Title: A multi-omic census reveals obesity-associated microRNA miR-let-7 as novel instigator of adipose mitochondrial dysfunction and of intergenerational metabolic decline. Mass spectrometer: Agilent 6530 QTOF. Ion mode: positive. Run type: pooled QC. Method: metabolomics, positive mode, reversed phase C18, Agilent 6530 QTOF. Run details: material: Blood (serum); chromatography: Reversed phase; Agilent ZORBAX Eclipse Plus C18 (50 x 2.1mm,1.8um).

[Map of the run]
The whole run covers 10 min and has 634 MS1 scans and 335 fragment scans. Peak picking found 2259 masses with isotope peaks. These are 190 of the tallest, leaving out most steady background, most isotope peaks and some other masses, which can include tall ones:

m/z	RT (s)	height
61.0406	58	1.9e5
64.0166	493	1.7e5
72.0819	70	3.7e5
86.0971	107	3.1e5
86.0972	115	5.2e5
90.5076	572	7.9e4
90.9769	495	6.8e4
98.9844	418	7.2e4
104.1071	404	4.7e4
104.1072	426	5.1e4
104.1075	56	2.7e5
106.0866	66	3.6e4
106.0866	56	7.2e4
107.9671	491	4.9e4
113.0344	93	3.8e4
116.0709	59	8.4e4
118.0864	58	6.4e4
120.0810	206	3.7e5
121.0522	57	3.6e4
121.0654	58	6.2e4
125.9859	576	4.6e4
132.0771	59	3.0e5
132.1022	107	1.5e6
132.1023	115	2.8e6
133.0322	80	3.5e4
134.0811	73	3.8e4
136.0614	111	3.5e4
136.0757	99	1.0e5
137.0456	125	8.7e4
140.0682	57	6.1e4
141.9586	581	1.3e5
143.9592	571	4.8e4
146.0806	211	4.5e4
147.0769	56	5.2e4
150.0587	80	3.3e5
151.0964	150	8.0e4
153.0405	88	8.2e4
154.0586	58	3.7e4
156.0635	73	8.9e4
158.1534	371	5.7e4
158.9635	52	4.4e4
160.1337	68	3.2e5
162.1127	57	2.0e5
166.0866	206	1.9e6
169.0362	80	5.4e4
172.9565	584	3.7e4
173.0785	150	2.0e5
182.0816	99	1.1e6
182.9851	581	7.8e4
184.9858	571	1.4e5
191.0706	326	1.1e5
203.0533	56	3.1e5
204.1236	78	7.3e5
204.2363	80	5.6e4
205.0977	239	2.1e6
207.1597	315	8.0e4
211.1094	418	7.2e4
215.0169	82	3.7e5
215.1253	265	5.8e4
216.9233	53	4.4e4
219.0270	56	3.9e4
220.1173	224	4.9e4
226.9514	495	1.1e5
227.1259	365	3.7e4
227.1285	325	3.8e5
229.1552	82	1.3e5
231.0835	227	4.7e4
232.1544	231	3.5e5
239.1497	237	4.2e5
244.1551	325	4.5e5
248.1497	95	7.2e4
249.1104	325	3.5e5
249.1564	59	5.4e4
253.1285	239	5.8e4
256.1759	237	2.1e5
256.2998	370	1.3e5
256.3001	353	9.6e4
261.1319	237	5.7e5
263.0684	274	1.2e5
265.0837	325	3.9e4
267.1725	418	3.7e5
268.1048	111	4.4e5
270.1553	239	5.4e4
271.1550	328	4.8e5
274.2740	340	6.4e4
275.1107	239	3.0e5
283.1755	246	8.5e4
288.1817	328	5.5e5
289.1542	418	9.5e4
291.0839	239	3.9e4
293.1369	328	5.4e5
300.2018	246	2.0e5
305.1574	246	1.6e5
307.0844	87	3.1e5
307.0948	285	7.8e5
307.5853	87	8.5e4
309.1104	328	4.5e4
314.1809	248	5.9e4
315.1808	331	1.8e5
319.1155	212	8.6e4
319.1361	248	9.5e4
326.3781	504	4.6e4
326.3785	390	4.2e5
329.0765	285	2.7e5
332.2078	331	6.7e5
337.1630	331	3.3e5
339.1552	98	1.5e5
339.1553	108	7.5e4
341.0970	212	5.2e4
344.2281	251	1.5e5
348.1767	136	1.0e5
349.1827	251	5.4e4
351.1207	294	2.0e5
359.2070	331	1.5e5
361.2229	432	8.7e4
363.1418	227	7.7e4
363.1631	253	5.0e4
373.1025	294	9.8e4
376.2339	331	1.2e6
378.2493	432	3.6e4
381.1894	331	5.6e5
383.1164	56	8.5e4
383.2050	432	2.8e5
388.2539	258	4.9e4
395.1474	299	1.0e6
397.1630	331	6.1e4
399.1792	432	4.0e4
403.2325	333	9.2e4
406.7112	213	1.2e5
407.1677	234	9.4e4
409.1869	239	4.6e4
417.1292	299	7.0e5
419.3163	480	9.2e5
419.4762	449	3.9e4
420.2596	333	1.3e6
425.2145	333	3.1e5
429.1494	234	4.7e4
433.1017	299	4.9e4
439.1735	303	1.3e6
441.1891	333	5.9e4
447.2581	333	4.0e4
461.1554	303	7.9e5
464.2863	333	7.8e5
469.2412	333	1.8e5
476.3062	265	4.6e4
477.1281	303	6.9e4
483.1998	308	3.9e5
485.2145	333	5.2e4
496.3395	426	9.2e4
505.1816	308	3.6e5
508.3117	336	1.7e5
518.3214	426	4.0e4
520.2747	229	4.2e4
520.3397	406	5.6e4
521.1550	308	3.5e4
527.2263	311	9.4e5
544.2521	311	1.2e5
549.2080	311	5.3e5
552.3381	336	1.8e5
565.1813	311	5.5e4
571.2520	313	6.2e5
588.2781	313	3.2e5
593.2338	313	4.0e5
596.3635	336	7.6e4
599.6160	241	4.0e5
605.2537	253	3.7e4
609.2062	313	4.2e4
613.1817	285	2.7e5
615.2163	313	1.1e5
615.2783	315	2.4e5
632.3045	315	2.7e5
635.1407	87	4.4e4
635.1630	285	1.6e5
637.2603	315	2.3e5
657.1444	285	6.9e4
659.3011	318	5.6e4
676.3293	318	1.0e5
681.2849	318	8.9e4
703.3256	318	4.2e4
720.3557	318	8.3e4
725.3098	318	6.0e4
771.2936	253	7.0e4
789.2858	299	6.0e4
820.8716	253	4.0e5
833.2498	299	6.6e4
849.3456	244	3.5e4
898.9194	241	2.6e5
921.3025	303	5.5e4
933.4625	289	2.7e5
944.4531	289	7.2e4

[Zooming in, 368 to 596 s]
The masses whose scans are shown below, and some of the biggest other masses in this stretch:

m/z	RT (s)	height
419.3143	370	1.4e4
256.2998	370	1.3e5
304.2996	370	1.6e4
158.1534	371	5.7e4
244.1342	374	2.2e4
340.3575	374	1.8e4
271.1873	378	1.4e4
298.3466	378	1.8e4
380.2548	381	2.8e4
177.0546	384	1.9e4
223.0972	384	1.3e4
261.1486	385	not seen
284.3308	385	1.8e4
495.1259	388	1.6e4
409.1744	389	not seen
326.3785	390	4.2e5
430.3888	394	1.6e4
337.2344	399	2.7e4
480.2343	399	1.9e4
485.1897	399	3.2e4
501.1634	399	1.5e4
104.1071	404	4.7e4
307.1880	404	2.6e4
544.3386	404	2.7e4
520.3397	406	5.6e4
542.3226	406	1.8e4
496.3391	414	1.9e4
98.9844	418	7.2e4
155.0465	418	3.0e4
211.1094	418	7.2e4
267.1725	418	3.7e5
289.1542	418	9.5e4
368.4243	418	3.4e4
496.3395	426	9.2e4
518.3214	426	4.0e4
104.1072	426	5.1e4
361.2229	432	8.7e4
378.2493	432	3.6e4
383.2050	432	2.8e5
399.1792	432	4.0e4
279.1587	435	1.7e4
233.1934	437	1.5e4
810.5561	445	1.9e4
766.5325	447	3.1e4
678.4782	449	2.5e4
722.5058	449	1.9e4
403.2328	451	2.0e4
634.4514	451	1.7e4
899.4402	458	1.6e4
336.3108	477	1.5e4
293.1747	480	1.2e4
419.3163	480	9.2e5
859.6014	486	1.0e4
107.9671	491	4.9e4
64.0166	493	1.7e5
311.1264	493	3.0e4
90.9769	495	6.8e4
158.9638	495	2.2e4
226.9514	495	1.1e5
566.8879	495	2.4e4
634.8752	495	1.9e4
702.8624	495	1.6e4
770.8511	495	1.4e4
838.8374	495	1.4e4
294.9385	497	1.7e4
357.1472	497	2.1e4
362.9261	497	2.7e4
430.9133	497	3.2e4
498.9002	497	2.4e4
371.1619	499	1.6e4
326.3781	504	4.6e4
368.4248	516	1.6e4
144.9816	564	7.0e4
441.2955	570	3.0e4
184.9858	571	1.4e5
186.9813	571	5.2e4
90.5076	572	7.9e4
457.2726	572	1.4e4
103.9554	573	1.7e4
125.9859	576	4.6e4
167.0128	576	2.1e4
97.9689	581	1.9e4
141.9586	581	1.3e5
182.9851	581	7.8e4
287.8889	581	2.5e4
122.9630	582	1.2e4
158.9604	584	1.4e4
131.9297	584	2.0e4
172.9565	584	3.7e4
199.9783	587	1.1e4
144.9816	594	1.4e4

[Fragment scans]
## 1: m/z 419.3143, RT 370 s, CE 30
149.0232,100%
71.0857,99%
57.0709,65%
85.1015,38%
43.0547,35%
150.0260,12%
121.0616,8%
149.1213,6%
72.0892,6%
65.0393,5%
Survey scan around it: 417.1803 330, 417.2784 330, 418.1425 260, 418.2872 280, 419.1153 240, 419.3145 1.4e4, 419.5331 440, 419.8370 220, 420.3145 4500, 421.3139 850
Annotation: Assigned product ions: 149.0232 C8H5O3+, 85.1015 C6H13+, 71.0857 C5H11+, 43.0547 C3H7+. Putatively Bis(3,5,5-trimethylhexyl) phthalate (C26H42O4, [M+H]+): C(C)(C)(C)CC(C)CCOC(=O)c1ccccc1C(=O)OCCC(C)CC(C)(C)C The spectrum does not separate it from Diisononyl phthalate (CC(C)CCCCCCOC(=O)c1ccccc1C(=O)OCCCCCCC(C)C).

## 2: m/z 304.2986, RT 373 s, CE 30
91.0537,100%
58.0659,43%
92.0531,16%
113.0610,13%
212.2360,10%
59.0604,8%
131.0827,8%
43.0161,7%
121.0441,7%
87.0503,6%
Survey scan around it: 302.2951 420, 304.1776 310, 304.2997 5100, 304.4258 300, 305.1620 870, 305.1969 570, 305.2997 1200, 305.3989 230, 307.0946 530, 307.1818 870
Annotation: Assigned ions: 91.0537 C7H7+, 58.0659 C3H8N+. Ion formula C21H38N+; adduct and structure open. (p = 0.99) Class: Benzene and substituted derivatives.

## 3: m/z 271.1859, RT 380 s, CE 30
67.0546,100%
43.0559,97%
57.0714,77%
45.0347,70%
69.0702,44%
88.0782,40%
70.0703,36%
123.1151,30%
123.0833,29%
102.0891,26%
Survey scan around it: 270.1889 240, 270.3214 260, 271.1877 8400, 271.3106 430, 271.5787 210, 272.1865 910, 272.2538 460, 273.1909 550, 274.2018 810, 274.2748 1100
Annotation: Low-mass fragments fit 69.0702 C5H9+, 67.0546 C5H7+.

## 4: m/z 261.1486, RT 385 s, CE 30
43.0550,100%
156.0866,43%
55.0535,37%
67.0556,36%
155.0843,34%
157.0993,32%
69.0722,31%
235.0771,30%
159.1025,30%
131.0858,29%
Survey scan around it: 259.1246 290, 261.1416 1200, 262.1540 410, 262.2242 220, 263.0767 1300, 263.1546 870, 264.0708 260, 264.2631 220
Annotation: Low-mass fragments fit 131.0858 C10H11+.

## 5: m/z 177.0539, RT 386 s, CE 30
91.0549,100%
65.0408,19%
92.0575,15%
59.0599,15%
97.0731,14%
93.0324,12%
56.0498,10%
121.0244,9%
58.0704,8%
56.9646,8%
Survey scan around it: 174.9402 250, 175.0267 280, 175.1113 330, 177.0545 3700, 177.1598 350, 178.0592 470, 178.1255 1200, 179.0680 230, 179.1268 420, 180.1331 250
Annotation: Precursor loses C3H2O3 to 91.0549. Tentative composition C10H9O3+. (p = 0.57)

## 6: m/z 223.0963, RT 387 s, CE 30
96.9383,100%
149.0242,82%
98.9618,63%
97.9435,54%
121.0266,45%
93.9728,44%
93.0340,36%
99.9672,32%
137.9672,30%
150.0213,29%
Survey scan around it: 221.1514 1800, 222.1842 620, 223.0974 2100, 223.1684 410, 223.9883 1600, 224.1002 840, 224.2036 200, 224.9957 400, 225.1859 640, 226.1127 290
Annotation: Low-mass fragments fit 93.0340 C6H5O+.

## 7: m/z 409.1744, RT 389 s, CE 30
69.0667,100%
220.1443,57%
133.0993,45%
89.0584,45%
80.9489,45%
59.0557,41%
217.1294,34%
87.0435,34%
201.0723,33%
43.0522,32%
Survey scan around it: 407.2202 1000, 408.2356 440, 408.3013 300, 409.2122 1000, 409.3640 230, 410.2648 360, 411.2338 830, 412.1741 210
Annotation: Low-mass fragments fit 87.0435 C4H7O2+.

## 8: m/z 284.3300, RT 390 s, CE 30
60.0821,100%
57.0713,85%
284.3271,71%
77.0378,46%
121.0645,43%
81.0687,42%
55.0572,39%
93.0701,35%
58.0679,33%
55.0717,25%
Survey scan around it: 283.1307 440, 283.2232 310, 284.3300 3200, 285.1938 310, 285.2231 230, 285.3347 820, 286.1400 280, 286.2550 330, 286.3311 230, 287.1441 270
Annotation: Unassigned.

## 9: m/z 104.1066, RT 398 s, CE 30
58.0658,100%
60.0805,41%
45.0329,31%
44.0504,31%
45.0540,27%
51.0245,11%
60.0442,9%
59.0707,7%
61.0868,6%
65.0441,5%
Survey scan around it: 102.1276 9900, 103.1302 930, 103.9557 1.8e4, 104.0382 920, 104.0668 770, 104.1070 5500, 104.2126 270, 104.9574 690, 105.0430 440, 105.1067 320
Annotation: Precursor loses C2H6O to 58.0658, C3H9N to 45.0329. Likely Choline, C[N+](C)(C)CCO (C5H14NO, [M]+). This scan alone may not settle the call. (p = 0.83) The spectrum may be mixed.
Candidates for C5H14NO [M]+, with the chance of each:
0.83 Choline, C[N+](C)(C)CCO
0.17 something else

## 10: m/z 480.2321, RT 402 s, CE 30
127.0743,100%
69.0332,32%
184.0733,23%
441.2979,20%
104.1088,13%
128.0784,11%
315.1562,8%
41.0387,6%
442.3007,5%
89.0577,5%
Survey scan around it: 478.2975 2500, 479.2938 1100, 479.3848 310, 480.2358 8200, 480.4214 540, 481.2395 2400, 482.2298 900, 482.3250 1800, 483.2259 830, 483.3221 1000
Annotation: Low-mass fragments fit 69.0332 C4H5O+, 41.0387 C3H5+. Formula candidates: C23H34N3O8+ 0.15.

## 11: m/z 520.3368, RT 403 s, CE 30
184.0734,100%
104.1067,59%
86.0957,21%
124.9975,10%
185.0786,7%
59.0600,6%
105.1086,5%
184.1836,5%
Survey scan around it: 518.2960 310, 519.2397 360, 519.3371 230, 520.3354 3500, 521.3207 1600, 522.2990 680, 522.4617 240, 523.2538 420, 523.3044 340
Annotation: LPC 18:2, C26H50NO7P, [M+H]+; lysophosphatidylcholine by its class-specific fragments.

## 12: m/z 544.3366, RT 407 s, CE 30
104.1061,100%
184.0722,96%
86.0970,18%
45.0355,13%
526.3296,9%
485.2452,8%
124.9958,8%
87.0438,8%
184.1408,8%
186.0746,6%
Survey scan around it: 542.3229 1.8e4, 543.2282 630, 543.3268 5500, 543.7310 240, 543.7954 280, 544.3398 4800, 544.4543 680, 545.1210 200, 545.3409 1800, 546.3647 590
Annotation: Fragments: 104.1061 C5H14NO+, 86.0970 C5H12N+. Probably LPC 20:4, C28H50NO7P, as [M+H]+. (p = 0.72)

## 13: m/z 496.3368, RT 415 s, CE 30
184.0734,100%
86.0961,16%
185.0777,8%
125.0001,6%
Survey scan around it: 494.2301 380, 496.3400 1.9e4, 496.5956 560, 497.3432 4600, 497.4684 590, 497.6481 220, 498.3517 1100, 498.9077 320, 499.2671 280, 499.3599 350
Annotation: Ion formula C24H51NO7P+; adduct and structure open. (p = 1.00)

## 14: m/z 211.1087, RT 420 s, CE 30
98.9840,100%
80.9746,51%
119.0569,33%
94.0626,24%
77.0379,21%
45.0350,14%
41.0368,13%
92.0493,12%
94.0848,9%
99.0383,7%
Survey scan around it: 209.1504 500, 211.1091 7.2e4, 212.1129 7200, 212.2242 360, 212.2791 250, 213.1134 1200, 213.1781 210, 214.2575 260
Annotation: Tentatively Di-n-butyl phosphate, CCCCOP(=O)(O)OCCCC (C8H19O4P, [M+H]+). (p = 0.55).
Candidates for C8H19O4P [M+H]+, with the chance of each:
0.55 Di-n-butyl phosphate, CCCCOP(=O)(O)OCCCC
0.03 Octyl dihydrogen phosphate, CCCCCCCCOP(=O)(O)O
0.42 something else

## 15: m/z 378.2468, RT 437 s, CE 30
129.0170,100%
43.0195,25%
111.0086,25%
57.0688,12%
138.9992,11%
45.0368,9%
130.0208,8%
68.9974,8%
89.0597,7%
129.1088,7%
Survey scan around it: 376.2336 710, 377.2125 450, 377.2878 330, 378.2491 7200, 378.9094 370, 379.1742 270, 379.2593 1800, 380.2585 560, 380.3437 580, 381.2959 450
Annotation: Ion formula C18H36NO7+; adduct and structure open. This scan alone may not settle the call.

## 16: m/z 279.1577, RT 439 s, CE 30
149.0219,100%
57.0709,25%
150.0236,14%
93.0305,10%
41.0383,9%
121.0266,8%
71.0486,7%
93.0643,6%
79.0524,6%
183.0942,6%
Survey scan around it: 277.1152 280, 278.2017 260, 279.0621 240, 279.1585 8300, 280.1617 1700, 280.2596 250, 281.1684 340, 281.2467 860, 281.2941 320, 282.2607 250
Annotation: Ion formula C16H23O4+; adduct and structure open. This scan alone may not settle the call.

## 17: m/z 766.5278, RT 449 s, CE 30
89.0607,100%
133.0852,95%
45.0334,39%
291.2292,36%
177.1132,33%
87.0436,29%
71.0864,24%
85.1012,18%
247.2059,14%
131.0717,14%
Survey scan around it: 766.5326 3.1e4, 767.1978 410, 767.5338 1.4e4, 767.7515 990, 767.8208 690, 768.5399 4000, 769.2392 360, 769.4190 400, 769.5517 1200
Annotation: [M+NH4]+ of C39H72O13; a weak lead is CCCCCCCCCc1ccc(OCCOCCOCCOCCOCCOCCOCCOCCOCCOCCOCCOCCO)cc1 or something close to it. This scan alone may not settle the call. (p = 0.52).
Candidates for C39H72O13 [M+NH4]+, with the chance of each:
0.30 CCCCCCCCCc1ccc(OCCOCCOCCOCCOCCOCCOCCOCCOCCOCCOCCOCCO)cc1
0.09 CCCCCCC(C)(C)c1ccc(OCCOCCOCCOCCOCCOCCOCCOCCOCCOCCOCCOCCO)cc1
0.06 CCC(C)CCC(CC)c1ccc(OCCOCCOCCOCCOCCOCCOCCOCCOCCOCCOCCOCCO)cc1
0.03 CCCCC(CCCC)c1ccc(OCCOCCOCCOCCOCCOCCOCCOCCOCCOCCOCCOCCO)cc1
0.52 something else

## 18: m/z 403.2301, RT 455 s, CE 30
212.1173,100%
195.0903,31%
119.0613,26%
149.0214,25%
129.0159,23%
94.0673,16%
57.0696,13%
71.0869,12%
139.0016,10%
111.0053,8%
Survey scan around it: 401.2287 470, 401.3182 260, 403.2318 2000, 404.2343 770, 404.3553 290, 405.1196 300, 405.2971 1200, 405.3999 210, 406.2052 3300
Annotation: Low-mass fragments fit 57.0696 C4H9+.

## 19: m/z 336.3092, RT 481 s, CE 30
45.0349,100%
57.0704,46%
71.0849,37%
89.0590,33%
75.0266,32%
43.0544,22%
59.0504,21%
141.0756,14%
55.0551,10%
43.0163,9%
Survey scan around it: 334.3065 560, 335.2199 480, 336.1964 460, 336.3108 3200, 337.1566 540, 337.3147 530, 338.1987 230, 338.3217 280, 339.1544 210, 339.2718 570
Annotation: Low-mass fragments fit 71.0849 C5H11+, 57.0704 C4H9+, 43.0544 C3H7+.

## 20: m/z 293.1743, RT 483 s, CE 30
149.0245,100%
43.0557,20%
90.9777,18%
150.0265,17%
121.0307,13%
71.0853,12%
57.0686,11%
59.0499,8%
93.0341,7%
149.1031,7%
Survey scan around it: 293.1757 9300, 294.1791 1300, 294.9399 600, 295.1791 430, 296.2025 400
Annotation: Low-mass fragments fit 93.0341 C6H5O+, 71.0853 C5H11+.

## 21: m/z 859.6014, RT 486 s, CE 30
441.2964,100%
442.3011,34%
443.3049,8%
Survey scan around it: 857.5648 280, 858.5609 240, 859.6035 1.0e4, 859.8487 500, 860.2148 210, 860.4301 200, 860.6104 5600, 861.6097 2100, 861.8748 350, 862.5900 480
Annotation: [2M+Na]+ of C26H42O4; a weak lead is Diisononyl phthalate, CC(C)CCCCCCOC(=O)c1ccccc1C(=O)OCCCCCCC(C)C or something close to it. (p = 0.59) Class: Benzene and substituted derivatives. Another ion of the same compound would help confirm this.

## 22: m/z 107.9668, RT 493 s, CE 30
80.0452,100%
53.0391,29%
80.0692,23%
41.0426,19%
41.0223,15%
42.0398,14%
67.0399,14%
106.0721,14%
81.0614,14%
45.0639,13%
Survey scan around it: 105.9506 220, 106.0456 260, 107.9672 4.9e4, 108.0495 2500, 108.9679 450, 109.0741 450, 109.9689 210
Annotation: No annotation.

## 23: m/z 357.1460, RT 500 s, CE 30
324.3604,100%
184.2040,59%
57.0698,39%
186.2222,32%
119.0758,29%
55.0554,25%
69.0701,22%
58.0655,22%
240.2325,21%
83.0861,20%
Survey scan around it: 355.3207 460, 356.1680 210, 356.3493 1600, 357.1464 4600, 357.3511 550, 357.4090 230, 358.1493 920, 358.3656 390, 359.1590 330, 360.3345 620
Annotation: Low-mass fragments fit 83.0861 C6H11+, 69.0701 C5H9+, 58.0655 C3H8N+, 57.0698 C4H9+.

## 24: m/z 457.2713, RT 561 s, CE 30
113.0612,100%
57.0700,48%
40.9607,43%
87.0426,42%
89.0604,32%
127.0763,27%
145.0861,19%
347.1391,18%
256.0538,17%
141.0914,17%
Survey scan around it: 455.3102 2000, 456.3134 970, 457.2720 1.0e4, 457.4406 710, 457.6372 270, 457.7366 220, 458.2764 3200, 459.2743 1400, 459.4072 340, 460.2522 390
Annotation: Low-mass fragments fit 145.0861 C7H13O3+, 141.0914 C8H13O2+, 57.0700 C4H9+.

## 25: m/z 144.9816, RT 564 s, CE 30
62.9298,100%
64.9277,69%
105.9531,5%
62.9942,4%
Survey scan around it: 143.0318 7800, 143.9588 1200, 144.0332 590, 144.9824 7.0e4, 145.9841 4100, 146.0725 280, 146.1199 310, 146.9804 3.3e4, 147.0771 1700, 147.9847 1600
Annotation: Reads as inorganic or metal-containing ion. (p = 0.80)

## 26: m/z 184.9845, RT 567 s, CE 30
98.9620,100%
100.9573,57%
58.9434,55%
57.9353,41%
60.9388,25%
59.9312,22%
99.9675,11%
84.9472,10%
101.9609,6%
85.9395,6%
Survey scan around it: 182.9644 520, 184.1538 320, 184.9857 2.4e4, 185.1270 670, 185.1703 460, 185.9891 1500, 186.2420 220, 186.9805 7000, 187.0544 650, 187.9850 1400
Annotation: Reads as inorganic or metal-containing ion. (p = 0.80)

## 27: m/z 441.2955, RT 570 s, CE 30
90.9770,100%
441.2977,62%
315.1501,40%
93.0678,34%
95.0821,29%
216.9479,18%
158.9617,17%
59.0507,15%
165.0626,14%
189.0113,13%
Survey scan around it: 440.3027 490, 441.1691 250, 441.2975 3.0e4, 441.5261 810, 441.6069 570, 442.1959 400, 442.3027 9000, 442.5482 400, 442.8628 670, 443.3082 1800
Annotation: Ion formula C26H42NaO4+; adduct and structure open. Another ion of the same compound would help confirm this. Much of the strong signal is not assigned to this ion.

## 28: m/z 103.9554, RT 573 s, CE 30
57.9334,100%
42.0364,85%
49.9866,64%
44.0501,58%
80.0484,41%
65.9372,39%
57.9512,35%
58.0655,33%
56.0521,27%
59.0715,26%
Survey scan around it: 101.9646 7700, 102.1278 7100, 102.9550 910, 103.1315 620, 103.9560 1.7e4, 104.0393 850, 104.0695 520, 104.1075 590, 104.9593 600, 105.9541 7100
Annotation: Precursor loses CH2O2 to 57.9512.

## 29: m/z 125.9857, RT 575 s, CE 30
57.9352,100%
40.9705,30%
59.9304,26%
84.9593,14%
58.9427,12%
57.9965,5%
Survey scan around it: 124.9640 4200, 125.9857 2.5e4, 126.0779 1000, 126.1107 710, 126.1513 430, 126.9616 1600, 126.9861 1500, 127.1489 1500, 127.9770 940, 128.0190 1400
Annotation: Reads as inorganic or metal-containing ion. (p = 0.80)

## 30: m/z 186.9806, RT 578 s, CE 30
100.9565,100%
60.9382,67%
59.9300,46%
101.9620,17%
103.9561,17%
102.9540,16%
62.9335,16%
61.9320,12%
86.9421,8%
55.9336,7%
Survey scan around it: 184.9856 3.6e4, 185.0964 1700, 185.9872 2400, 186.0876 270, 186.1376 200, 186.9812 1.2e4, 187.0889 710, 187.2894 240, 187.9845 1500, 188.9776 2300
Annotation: Reads as inorganic or metal-containing ion. (p = 0.80)

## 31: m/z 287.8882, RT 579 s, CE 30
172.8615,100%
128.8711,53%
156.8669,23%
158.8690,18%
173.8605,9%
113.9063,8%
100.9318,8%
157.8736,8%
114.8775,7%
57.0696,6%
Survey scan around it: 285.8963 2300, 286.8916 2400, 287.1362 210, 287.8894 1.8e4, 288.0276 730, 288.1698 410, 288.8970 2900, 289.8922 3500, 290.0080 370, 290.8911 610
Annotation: Reads as inorganic or metal-containing ion. (p = 0.80)

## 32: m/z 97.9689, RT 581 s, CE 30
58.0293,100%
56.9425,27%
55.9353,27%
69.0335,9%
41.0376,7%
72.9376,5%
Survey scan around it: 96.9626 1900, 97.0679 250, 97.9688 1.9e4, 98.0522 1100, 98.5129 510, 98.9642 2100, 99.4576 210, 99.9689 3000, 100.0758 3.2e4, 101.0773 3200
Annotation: No annotation.

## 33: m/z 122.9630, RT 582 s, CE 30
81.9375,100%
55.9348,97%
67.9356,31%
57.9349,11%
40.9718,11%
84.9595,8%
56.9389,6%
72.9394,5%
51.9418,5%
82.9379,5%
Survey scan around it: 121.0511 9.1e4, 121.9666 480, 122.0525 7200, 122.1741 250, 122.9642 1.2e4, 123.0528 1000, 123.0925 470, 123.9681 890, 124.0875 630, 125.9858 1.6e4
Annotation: Reads as inorganic or metal-containing ion. (p = 0.80)

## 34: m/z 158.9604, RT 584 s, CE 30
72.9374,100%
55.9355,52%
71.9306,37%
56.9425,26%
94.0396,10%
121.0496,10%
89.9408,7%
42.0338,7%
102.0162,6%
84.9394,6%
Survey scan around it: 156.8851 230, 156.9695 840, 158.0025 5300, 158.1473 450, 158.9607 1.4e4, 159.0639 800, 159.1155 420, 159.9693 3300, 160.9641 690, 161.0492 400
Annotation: Reads as inorganic or metal-containing ion. (p = 0.80)

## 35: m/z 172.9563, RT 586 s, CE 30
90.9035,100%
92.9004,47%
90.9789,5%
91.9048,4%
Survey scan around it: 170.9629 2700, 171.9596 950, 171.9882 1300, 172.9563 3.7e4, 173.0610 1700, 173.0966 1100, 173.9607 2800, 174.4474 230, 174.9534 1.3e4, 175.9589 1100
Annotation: Reads as inorganic or metal-containing ion. (p = 0.80)

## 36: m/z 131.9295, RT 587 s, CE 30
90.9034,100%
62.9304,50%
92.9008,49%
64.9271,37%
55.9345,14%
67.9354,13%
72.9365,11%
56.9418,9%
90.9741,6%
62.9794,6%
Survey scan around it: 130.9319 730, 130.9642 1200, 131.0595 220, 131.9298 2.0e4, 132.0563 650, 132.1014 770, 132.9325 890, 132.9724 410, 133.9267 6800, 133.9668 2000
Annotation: Reads as inorganic or metal-containing ion. (p = 0.80)

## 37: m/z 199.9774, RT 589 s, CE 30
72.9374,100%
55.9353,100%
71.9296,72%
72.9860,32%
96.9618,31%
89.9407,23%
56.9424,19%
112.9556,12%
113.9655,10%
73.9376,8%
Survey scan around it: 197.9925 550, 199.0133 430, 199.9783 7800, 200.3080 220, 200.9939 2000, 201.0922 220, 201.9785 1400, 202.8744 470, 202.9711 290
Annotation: Reads as inorganic or metal-containing ion. (p = 0.80)

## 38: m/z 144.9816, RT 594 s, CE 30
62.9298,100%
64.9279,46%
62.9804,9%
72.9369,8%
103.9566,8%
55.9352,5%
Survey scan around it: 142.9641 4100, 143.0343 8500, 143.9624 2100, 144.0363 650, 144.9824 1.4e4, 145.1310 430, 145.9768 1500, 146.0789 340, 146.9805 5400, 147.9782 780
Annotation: Reads as inorganic or metal-containing ion. (p = 0.80)

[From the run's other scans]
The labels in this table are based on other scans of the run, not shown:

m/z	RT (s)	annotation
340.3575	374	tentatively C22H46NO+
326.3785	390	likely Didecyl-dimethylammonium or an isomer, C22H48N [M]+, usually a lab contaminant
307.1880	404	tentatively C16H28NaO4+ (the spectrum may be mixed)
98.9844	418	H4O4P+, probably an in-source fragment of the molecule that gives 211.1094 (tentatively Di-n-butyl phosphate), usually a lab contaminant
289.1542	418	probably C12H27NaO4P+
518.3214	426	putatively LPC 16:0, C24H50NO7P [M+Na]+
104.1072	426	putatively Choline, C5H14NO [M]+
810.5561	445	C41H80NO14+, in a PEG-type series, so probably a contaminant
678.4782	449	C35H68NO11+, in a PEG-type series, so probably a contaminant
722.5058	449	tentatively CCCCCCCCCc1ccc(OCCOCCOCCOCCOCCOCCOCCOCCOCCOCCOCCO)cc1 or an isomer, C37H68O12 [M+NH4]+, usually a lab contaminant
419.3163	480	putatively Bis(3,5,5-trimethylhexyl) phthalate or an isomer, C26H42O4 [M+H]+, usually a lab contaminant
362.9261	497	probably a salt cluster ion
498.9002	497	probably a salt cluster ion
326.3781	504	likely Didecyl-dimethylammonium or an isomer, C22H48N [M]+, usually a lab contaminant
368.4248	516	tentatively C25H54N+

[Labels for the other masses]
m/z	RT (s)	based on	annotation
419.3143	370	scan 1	putatively Bis(3,5,5-trimethylhexyl) phthalate or an isomer, C26H42O4 [M+H]+, usually a lab contaminant
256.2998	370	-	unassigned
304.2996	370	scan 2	C21H38N+
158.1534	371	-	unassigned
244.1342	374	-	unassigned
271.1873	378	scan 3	unassigned
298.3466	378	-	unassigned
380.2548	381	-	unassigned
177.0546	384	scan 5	tentatively C10H9O3+
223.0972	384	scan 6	unassigned
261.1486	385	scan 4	unassigned
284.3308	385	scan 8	unassigned
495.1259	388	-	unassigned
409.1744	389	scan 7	unassigned
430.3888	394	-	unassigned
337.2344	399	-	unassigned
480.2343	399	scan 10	unassigned
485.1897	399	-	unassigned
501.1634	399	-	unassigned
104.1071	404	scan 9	likely Choline, C5H14NO [M]+ (the spectrum may be mixed)
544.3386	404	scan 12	likely LPC 20:4, C28H50NO7P [M+H]+
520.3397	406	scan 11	LPC 18:2, C26H50NO7P [M+H]+
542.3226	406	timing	probably [M+Na]+ of the molecule that gives 520.3397 (LPC 18:2)
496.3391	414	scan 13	C24H51NO7P+
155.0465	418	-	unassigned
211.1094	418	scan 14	tentatively Di-n-butyl phosphate, C8H19O4P [M+H]+, usually a lab contaminant
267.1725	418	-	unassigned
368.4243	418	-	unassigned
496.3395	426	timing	probably [M+H]+ of the molecule that gives 518.3214 (putatively LPC 16:0)
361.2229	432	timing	probably [M+H]+ of the molecule that gives 378.2493 (C18H32O7)
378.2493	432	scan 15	probably C18H36NO7+, which with 361.2229, 383.2050 and 399.1792 fits [M+NH4]+ of C18H32O7
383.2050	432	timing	probably [M+Na]+ of the molecule that gives 378.2493 (C18H32O7)
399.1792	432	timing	probably [M+K]+ of the molecule that gives 378.2493 (C18H32O7)
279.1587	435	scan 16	probably C16H23O4+
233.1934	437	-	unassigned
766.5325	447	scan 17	tentatively CCCCCCCCCc1ccc(OCCOCCOCCOCCOCCOCCOCCOCCOCCOCCOCCOCCO)cc1 or an isomer, C39H72O13 [M+NH4]+, usually a lab contaminant
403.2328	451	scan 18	unassigned
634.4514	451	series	probably an ethoxylated polymer, in a series with steps of C2H4O
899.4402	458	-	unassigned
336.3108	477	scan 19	unassigned
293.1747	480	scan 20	unassigned
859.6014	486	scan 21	tentatively Diisononyl phthalate or an isomer, C26H42O4 [2M+Na]+, usually a lab contaminant
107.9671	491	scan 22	unassigned
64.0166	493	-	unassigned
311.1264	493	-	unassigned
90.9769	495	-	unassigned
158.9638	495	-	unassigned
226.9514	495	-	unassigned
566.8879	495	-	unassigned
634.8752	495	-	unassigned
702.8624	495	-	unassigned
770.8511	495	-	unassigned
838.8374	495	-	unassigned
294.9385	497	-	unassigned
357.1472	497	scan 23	unassigned
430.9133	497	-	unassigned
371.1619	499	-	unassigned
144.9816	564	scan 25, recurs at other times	probably an inorganic or metal-containing ion (perhaps background, or a peak's tail)
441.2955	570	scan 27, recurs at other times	probably C26H42NaO4+ (the spectrum may be mixed) (perhaps background, or a peak's tail)
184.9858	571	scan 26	probably an inorganic or metal-containing ion
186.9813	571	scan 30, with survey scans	probably an isotope peak of 184.9858
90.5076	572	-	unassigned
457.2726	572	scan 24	unassigned
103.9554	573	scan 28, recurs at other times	unassigned (perhaps background, or a peak's tail)
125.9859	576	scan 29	probably an inorganic or metal-containing ion
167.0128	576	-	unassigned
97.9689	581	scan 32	unassigned
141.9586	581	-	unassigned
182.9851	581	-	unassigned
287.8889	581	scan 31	probably an inorganic or metal-containing ion
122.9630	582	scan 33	probably an inorganic or metal-containing ion
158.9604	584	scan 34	probably an inorganic or metal-containing ion
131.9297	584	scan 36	probably an inorganic or metal-containing ion
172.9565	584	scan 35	probably an inorganic or metal-containing ion
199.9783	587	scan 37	probably an inorganic or metal-containing ion
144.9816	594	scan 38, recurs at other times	probably an inorganic or metal-containing ion (perhaps background, or a peak's tail)

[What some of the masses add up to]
- At 406 s, 2 masses probably come from one molecule, LPC 18:2 (C26H50NO7P): 520.3397 [M+H]+ and 542.3226 [M+Na]+.
- At 418 s, 2 masses probably come from one molecule, tentatively Di-n-butyl phosphate (C8H19O4P), usually a lab contaminant: 211.1094 [M+H]+ and 98.9844 fragment.
- At 426 s, 2 masses probably come from one molecule, putatively LPC 16:0 (C24H50NO7P): 518.3214 [M+Na]+ and 496.3395 [M+H]+.
- At 432 s, 4 masses probably come from one molecule, C18H32O7: 378.2493 [M+NH4]+, 361.2229 [M+H]+, 383.2050 [M+Na]+ and 399.1792 [M+K]+.